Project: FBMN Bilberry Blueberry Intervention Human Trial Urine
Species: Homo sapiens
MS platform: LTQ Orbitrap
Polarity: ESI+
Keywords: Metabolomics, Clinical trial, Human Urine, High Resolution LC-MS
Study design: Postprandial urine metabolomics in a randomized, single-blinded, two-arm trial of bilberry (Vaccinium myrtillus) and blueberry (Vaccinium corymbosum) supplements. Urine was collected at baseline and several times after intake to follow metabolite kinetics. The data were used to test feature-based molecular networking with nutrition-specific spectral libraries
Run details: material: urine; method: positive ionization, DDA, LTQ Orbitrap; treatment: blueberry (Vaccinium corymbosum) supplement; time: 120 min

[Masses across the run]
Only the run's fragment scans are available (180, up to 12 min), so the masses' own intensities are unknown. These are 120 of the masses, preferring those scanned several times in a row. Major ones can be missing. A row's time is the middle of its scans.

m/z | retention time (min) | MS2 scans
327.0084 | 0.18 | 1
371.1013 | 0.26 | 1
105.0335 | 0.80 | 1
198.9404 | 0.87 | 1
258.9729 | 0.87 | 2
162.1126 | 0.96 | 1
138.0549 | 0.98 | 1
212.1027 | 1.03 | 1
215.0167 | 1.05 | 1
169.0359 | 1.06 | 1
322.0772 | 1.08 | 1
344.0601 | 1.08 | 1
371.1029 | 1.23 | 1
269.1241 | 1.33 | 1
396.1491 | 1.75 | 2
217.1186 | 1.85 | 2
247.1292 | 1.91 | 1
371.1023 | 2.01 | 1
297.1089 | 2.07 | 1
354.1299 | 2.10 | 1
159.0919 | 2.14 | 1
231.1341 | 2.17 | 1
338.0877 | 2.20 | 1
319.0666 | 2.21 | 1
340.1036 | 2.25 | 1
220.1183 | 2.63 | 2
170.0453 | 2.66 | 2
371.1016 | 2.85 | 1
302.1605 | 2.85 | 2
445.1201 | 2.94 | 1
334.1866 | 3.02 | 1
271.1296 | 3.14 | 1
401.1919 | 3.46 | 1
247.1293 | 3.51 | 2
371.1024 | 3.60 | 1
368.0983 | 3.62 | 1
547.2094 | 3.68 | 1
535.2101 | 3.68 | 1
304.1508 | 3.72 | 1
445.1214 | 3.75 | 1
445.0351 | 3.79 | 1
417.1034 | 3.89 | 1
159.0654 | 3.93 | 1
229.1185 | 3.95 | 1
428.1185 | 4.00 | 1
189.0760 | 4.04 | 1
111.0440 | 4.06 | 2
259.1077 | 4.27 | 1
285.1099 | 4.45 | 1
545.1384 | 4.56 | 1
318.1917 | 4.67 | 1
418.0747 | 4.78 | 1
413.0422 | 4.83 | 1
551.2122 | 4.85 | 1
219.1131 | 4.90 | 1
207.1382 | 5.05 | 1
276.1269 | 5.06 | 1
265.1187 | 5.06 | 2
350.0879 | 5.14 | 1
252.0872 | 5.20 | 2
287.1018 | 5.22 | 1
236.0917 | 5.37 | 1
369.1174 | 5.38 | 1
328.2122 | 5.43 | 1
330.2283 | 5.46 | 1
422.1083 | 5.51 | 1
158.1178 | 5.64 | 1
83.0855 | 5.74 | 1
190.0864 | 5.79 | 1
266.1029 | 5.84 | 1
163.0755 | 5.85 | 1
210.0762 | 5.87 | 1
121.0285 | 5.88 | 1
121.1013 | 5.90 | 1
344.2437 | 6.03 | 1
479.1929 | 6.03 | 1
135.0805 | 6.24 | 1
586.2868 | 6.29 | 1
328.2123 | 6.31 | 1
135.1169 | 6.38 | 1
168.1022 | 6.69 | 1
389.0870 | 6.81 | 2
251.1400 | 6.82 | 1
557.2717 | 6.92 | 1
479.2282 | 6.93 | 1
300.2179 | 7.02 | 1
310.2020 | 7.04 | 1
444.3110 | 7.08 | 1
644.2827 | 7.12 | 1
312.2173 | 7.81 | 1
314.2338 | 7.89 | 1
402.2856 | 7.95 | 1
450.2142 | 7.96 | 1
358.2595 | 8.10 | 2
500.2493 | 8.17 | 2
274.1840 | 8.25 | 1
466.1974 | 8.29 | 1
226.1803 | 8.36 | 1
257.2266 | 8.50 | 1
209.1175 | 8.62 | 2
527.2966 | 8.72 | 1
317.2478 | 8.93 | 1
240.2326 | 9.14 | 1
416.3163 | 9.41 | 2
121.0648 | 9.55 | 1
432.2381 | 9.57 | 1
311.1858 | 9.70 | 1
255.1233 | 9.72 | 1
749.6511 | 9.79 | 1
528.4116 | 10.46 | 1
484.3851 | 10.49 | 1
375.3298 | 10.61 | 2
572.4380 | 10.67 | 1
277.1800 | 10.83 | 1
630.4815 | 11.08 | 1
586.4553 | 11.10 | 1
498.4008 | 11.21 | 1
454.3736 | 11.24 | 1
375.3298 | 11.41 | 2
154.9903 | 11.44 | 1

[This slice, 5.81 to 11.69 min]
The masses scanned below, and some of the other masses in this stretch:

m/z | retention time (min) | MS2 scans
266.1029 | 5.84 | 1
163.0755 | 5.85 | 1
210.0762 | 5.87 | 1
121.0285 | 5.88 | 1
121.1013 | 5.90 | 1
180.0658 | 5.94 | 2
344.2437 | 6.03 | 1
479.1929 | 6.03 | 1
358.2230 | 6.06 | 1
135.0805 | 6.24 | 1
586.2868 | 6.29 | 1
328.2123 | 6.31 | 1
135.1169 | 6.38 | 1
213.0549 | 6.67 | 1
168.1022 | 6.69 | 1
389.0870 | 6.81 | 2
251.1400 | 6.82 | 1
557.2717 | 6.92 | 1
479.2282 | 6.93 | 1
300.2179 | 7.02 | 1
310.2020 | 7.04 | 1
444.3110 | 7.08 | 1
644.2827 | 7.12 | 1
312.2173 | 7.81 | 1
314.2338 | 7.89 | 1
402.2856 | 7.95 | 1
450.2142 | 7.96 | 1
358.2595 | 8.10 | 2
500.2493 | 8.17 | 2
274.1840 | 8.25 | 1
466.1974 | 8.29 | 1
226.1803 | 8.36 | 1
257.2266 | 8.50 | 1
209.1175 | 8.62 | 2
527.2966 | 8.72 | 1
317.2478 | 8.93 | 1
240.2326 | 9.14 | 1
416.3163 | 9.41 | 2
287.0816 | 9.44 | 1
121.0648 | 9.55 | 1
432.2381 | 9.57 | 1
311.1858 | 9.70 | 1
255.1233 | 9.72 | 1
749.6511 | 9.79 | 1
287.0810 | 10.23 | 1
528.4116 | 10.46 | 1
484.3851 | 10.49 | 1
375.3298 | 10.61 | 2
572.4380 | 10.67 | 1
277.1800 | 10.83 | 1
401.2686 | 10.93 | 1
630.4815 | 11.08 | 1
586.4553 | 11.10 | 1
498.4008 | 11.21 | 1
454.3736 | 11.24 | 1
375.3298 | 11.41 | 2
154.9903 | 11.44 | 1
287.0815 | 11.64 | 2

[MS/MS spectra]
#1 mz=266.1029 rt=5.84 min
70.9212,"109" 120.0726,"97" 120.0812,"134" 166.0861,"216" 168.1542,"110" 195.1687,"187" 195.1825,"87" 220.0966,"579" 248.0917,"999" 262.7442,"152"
Likely formula C13H15NO5 ([M+H]+, ion C13H16NO5+). Estimated probability 0.95. Class: Carboxylic acids and derivatives.
Peak assignments: 120.0812 C8H10N+ loss of C5H6O5 | 166.0861 C9H12NO2+ loss of C4H4O3 | 220.0966 C12H14NO3+ loss of CH2O2 | 248.0917 C13H14NO4+ loss of H2O
Ranked candidates for C13H15NO5 [M+H]+: N-succinyl-phenylalanine, O=C(O)CCC(=O)NC(Cc1ccccc1)C(=O)O (0.45) | not listed (0.55)

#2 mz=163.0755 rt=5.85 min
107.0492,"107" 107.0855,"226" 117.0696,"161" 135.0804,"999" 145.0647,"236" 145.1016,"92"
Ion formula C10H11O2+; adduct and structure open. Estimated probability 1.00.
Peak assignments: 107.0492 C7H7O+ loss of C3H4O | 107.0855 C8H11+ loss of C2O2 | 117.0696 C9H9+ loss of CH2O2 | 135.0804 C9H11O+ loss of CO | 145.0647 C10H9O+ loss of H2O

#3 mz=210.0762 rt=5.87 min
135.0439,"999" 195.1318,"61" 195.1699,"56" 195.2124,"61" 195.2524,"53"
Ion formula C10H12NO4+; adduct and structure open. Estimated probability 0.93.
Peak assignments: 135.0439 C8H7O2+ loss of C2H5NO2

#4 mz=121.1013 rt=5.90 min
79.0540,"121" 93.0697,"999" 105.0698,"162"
Ion formula C9H13+; adduct and structure open. Estimated probability 1.00.
Peak assignments: 79.0540 C6H7+ loss of C3H6 | 93.0697 C7H9+ loss of C2H4 | 105.0698 C8H9+ loss of CH4

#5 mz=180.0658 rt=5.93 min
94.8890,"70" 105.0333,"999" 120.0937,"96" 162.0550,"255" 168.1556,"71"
Tentative composition C9H10NO3+. Estimated probability 0.80.
Peak assignments: 105.0333 C7H5O+ loss of C2H5NO2 | 162.0550 C9H8NO2+ loss of H2O

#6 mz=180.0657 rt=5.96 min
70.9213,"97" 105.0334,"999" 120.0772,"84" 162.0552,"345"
C9H9NO3, seen as [M+H]+; assigned to Hippuric acid, O=C(O)CNC(=O)c1ccccc1. Estimated probability 0.91. Class: Benzene and substituted derivatives.
Peak assignments: 105.0334 C7H5O+ benzoyl | 162.0552 C9H8NO2+ loss of H2O
Ranked candidates for C9H9NO3 [M+H]+: Hippuric acid, O=C(O)CNC(=O)c1ccccc1 (0.91) | not listed (0.09)

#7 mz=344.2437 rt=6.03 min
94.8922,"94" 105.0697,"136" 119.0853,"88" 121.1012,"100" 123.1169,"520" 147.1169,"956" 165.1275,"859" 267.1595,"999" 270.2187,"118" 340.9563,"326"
Tentative composition C18H34NO5+. Estimated probability 0.84.
Peak assignments: 105.0697 C8H9+ | 119.0853 C9H11+ | 121.1012 C9H13+ | 123.1169 C9H15+ | 147.1169 C11H15+ | 165.1275 C11H17O+ loss of C7H17NO4

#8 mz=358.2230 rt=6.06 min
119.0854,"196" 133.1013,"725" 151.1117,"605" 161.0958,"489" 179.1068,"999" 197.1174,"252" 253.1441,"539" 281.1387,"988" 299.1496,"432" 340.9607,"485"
Ion formula C18H32NO6+; adduct and structure open. Estimated probability 0.99.
Peak assignments: 119.0854 C9H11+ | 133.1013 C10H13+ | 151.1117 C10H15O+ | 161.0958 C11H13O+ | 179.1068 C11H15O2+ loss of C7H17NO4 | 197.1174 C11H17O3+ loss of C7H15NO3 | 281.1387 C15H21O5+

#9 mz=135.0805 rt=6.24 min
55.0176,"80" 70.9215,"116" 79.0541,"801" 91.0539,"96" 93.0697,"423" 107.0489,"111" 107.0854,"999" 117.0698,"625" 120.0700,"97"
Ion formula C9H11O+; adduct and structure open. Estimated probability 1.00.
Peak assignments: 55.0176 C3H3O+ loss of C6H8 | 79.0541 C6H7+ loss of C3H4O | 91.0539 C7H7+ loss of C2H4O | 93.0697 C7H9+ loss of C2H2O | 107.0489 C7H7O+ loss of C2H4 | 107.0854 C8H11+ loss of CO | 117.0698 C9H9+ loss of H2O
Ranked candidates for C9H12O2 [M+H-H2O]+: 3a-hydroxy-5,6,7,7a-tetrahydro-4H-inden-1-one, O=C1C=CC2(O)CCCCC12 (0.05) | 7-hydroxy-3a,4,5,6,7,7a-hexahydroinden-1-one, O=C1C=CC2CCCC(O)C12 (0.03) | 3-(cyclohexen-1-yl)prop-2-enoic acid, O=C(O)C=CC1=CCCCC1 (0.03) | not listed (0.89)

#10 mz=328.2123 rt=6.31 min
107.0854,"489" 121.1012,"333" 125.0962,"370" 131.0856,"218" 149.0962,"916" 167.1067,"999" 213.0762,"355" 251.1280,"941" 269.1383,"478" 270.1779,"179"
Ion formula C17H30NO5+; adduct and structure open. Estimated probability 1.00.
Peak assignments: 107.0854 C8H11+ | 121.1012 C9H13+ | 125.0962 C8H13O+ | 131.0856 C10H11+ | 149.0962 C10H13O+ loss of C7H17NO4 | 167.1067 C10H15O2+ loss of C7H15NO3 | 213.0762 C10H13O5+ loss of C7H17N | 251.1280 C14H19O4+ | 269.1383 C14H21O5+ loss of C3H9N

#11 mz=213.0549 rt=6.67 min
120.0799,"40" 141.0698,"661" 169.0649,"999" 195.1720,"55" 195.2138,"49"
Tentatively urolithin B, O=c1oc2cc(O)ccc2c2ccccc12 (C13H8O3, [M+H]+). Estimated probability 0.65.
Peak assignments: 141.0698 C11H9+ loss of C2O3 | 169.0649 C12H9O+ loss of CO2
Ranked candidates for C13H8O3 [M+H]+: urolithin B, O=c1oc2cc(O)ccc2c2ccccc12 (0.65) | not listed (0.35)

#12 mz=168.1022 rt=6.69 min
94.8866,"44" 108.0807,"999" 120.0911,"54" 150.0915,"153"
Ion formula C9H14NO2+; adduct and structure open. Estimated probability 0.96.
Peak assignments: 108.0807 C7H10N+ loss of C2H4O2 | 150.0915 C9H12NO+ loss of H2O
Ranked candidates for C9H13NO2 [M+H]+: 3-(2,4-dimethyl-1H-pyrrol-3-yl)propanoic acid, Cc1c[nH]c(C)c1CCC(=O)O (0.37) | not listed (0.63)

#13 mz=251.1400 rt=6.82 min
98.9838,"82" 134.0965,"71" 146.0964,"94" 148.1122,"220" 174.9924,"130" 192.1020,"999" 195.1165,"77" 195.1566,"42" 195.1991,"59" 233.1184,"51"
Tentative composition C13H19N2O3+. Estimated probability 0.63.
Peak assignments: 134.0965 C9H12N+ loss of C4H7NO3 | 146.0964 C10H12N+ loss of C3H7NO3 | 148.1122 C10H14N+ loss of C3H5NO3 | 192.1020 C11H14NO2+ loss of C2H5NO

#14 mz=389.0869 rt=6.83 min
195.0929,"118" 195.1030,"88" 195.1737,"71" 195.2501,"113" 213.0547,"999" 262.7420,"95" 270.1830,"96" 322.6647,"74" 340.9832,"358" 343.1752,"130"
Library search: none. No confident formula. Mass differences fit C6H8O6 to 213.0547.

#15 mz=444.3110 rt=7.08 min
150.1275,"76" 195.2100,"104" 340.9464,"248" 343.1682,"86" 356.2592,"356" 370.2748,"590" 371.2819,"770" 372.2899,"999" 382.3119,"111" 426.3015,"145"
Ion formula C27H42NO4+; adduct and structure open. Estimated probability 0.99.
Peak assignments: 150.1275 C10H16N+ | 195.2100 C14H27+ | 371.2819 C24H37NO2+• | 372.2899 C24H38NO2+ loss of C3H4O2

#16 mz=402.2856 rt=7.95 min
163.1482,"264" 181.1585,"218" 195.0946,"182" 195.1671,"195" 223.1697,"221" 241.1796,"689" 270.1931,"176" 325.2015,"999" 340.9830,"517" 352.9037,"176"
Tentative composition C21H40NO6+. This scan alone may not settle the call.

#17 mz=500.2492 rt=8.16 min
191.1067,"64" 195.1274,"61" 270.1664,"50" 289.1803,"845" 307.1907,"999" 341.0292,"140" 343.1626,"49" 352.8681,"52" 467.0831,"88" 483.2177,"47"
Likely formula C24H34O10 ([M+NH4]+, ion C24H38NO10+). Estimated probability 0.95.
Peak assignments: 191.1067 C12H15O2+ | 307.1907 C18H27O4+ loss of C6H11NO6

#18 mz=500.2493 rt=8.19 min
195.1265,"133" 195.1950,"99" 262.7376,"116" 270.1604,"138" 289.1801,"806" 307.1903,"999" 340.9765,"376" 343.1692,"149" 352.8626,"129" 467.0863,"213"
Tentative composition C24H38NO10+. Estimated probability 0.60.
Peak assignments: 270.1604 C18H22O2+• | 289.1801 C18H25O3+ | 307.1903 C18H27O4+ loss of C6H11NO6

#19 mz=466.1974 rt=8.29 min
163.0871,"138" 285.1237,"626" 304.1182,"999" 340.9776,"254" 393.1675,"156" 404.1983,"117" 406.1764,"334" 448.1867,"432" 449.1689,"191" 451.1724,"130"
Tentative composition C25H28N3O6+. Estimated probability 0.72. Class: Tetrapyrroles and derivatives.
Peak assignments: 163.0871 C9H11N2O+ | 285.1237 C16H17N2O3+ loss of C9H11NO3 | 304.1182 C16H18NO5+ loss of C9H10N2O | 448.1867 C25H26N3O5+ loss of H2O | 449.1689 C25H25N2O6+ loss of NH3 | 451.1724 C24H25N3O6+•
Ranked candidates for C25H27N3O6 [M+H]+: Uroerythrin, C=CC1=C(C)C(=O)N=C1C=c1[nH]c(=Cc2[nH]c(O)c(C)c2CCC(=O)O)c(CCC(=O)O)c1C (0.37) | C=CC1=C(C)C(=Cc2[nH]c(C=C3NC(=O)C(C)=C3CCC(=O)O)c(CCC(=O)O)c2C)NC1=O (0.28) | not listed (0.35)

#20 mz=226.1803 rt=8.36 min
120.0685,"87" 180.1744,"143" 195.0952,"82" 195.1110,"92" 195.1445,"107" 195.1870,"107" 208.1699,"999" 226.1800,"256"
Ion formula C13H24NO2+; adduct and structure open. Estimated probability 0.95.
Peak assignments: 180.1744 C12H22N+ loss of CH2O2 | 208.1699 C13H22NO+ loss of H2O | 226.1800 C13H24NO2+ precursor

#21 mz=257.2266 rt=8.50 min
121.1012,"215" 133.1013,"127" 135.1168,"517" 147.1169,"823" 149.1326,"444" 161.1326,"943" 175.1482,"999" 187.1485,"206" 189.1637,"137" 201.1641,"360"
Ion formula C19H29+; adduct and structure open. Estimated probability 1.00.
Peak assignments: 121.1012 C9H13+ loss of C10H16 | 133.1013 C10H13+ loss of C9H16 | 135.1168 C10H15+ loss of C9H14 | 147.1169 C11H15+ loss of C8H14 | 149.1326 C11H17+ loss of C8H12 | 161.1326 C12H17+ loss of C7H12 | 175.1482 C13H19+ loss of C6H10 | 187.1485 C14H19+ loss of C5H10 | 189.1637 C14H21+ loss of C5H8 | 201.1641 C15H21+ loss of C4H8
Ranked candidates: Androstane-3,17-diol, CC12CCC3C(CCC4CC(O)CCC43C)C1CCC2O as [M+H-2H2O]+ (0.16) | CC12CCCC1C1CC=C3CC(O)CCC3(C)C1CC2 as [M+H-H2O]+ (0.09) | CC12CCCC=C1CCC1C2CCC2(C)C(O)CCC12 as [M+H-H2O]+ (0.09) | not listed (0.66)

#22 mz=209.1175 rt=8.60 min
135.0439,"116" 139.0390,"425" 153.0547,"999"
Likely formula C12H16O3 ([M+H]+, ion C12H17O3+). Estimated probability 0.74.
Peak assignments: 135.0439 C8H7O2+ loss of C4H10O | 139.0390 C7H7O3+ loss of C5H10 | 153.0547 C8H9O3+ loss of C4H8

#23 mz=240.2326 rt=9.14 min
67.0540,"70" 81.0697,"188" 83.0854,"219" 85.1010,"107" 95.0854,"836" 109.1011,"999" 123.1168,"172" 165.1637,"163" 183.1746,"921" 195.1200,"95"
Tentative composition C15H30NO+. Estimated probability 0.60.
Peak assignments: 67.0540 C5H7+ loss of C10H23NO | 81.0697 C6H9+ loss of C9H21NO | 83.0854 C6H11+ loss of C9H19NO | 85.1010 C6H13+ loss of C9H17NO | 95.0854 C7H11+ loss of C8H19NO | 109.1011 C8H13+ loss of C7H17NO | 123.1168 C9H15+ loss of C6H15NO | 165.1637 C12H21+ loss of C3H9NO | 183.1746 C12H23O+ loss of C3H7N

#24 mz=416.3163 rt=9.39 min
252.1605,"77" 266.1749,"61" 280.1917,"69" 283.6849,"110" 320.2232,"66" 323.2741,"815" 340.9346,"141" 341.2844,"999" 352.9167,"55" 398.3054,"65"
Ion formula C26H42NO3+; adduct and structure open.

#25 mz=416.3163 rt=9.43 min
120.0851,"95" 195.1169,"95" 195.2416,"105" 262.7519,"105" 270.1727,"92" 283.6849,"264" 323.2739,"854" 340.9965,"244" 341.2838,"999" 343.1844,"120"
Ion formula C26H42NO3+; adduct and structure open.

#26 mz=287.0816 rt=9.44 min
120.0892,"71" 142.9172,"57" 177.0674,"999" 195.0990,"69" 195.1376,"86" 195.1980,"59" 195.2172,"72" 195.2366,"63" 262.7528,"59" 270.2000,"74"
Tentative composition C9H21O6P2+. This scan alone may not settle the call. Estimated probability 0.55.
Peak assignments: 177.0674 C7H14O3P+ loss of C2H7O3P
Ranked candidates for C9H20O6P2 [M+H]+: CCC1(COP(C)(=O)OC)COP(C)(=O)OC1 (0.20) | not listed (0.80)

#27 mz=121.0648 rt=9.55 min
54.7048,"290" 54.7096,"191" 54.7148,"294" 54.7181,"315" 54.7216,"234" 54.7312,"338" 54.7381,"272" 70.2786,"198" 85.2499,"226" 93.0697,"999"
Tentative composition C8H9O+. May be an in-source fragment. Much of the strong signal is not assigned to this ion.

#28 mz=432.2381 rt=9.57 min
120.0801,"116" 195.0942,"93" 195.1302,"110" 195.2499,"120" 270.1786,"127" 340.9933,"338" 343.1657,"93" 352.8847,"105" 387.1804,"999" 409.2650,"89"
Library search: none. No confident formula. Mass differences fit C2H7N to 387.1804.

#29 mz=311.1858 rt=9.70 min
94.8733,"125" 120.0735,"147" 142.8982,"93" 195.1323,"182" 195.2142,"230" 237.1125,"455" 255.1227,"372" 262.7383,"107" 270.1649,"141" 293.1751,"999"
Tentative composition C17H27O5+. This scan alone may not settle the call. Estimated probability 0.86.
Peak assignments: 237.1125 C13H17O4+ loss of C4H10O | 255.1227 C13H19O5+ loss of C4H8 | 293.1751 C17H25O4+ loss of H2O

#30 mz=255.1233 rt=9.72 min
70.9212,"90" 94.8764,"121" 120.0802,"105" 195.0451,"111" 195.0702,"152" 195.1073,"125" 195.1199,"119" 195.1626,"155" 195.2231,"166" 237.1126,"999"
Tentative composition C14H15N4O+. Estimated probability 0.63.
Peak assignments: 120.0802 C8H10N+ loss of C6H5N3O | 237.1126 C14H13N4+ loss of H2O

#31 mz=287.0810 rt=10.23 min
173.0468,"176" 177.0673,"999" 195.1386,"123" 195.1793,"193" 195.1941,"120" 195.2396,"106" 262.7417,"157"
Tentative composition C9H21O6P2+. Estimated probability 0.57.
Peak assignments: 177.0673 C7H14O3P+ loss of C2H7O3P
Ranked candidates for C9H20O6P2 [M+H]+: CCC1(COP(C)(=O)OC)COP(C)(=O)OC1 (0.46) | not listed (0.54)

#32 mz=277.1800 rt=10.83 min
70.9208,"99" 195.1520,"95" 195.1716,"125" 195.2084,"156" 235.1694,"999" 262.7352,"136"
Tentative composition C17H25O3+. This scan alone may not settle the call. Estimated probability 0.83.
Peak assignments: 235.1694 C15H23O2+ loss of C2H2O

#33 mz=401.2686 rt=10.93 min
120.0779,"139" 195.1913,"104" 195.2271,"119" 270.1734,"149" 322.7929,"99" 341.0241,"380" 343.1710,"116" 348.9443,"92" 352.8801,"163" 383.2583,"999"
Tentative composition C25H37O4+. Estimated probability 0.64.
Peak assignments: 383.2583 C25H35O3+ loss of H2O

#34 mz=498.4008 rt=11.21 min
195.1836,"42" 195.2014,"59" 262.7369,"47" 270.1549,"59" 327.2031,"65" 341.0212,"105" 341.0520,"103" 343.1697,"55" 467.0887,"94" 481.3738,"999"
Tentative composition C26H52N5O4+. Estimated probability 0.63.
Peak assignments: 270.1549 C11H20N5O3+ | 327.2031 C15H27N4O4+ loss of C11H25N | 481.3738 C26H49N4O4+ loss of NH3

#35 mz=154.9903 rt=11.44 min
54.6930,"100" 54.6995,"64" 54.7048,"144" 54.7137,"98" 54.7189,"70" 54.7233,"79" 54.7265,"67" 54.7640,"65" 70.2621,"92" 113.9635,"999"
Reads as inorganic or metal-containing ion. This scan alone may not settle the call. Estimated probability 0.78.

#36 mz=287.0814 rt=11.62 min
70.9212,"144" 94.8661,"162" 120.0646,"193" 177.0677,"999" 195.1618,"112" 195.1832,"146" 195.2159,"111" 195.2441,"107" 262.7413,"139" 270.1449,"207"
Tentative composition C9H21O6P2+. This scan alone may not settle the call. Much of the strong signal is not assigned to this ion.

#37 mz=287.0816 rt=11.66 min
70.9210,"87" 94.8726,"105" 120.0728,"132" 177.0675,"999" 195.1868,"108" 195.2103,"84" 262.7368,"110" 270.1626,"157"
Tentative composition C9H21O6P2+. This scan alone may not settle the call. Estimated probability 0.71.
Peak assignments: 177.0675 C7H14O3P+ loss of C2H7O3P
Ranked candidates for C9H20O6P2 [M+H]+: CCC1(COP(C)(=O)OC)COP(C)(=O)OC1 (0.29) | not listed (0.71)

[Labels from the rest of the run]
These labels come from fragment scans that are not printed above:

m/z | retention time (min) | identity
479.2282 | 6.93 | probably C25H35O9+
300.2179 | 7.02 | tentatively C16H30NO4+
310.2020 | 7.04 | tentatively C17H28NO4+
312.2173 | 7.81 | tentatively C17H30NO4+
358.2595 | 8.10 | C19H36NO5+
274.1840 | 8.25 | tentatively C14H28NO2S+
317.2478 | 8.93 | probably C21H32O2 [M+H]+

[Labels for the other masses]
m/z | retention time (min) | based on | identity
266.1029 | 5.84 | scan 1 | probably C13H15NO5 [M+H]+
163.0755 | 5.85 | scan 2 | C10H11O2+
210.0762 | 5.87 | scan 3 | C10H12NO4+
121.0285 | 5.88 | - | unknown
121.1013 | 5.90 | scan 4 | C9H13+
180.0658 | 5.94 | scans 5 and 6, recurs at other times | Hippuric acid, C9H9NO3 [M+H]+ (perhaps background, or a peak's tail)
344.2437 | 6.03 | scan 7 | tentatively C18H34NO5+
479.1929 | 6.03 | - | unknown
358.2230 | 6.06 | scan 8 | C18H32NO6+
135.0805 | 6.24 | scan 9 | C9H11O+
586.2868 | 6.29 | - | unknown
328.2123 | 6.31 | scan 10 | C17H30NO5+
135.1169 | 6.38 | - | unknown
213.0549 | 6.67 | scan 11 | tentatively urolithin B, C13H8O3 [M+H]+
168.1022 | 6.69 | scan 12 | C9H14NO2+
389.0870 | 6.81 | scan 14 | unknown
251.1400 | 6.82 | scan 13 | tentatively C13H19N2O3+
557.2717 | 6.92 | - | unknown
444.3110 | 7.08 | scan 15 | C27H42NO4+
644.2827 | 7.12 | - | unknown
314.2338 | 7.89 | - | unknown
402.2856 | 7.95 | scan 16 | tentatively C21H40NO6+
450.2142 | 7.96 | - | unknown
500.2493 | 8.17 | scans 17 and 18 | probably C24H34O10 [M+NH4]+
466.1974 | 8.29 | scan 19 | tentatively C25H28N3O6+
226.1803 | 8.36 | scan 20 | C13H24NO2+
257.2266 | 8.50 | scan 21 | C19H29+
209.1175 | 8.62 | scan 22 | probably C12H16O3 [M+H]+
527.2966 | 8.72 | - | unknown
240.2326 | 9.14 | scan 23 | tentatively C15H30NO+
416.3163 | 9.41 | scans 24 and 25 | probably C26H42NO3+
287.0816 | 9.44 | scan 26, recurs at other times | tentatively C9H21O6P2+ (perhaps background, or a peak's tail)
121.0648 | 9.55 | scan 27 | tentatively C8H9O+ (the spectrum may be mixed)
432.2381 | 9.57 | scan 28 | unknown
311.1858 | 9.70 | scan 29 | tentatively C17H27O5+
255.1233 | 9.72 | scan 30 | tentatively C14H15N4O+
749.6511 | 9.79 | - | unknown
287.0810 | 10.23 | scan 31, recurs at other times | tentatively C9H21O6P2+ (perhaps background, or a peak's tail)
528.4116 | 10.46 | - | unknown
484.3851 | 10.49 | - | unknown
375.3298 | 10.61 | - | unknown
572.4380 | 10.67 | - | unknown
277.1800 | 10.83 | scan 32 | tentatively C17H25O3+
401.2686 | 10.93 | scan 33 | tentatively C25H37O4+
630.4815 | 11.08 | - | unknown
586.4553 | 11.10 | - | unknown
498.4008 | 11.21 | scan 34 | tentatively C26H52N5O4+
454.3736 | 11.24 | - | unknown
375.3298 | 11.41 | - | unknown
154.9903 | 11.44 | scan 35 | probably an inorganic or metal-containing ion
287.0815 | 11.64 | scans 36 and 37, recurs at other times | tentatively C9H21O6P2+ (the spectrum may be mixed) (perhaps background, or a peak's tail)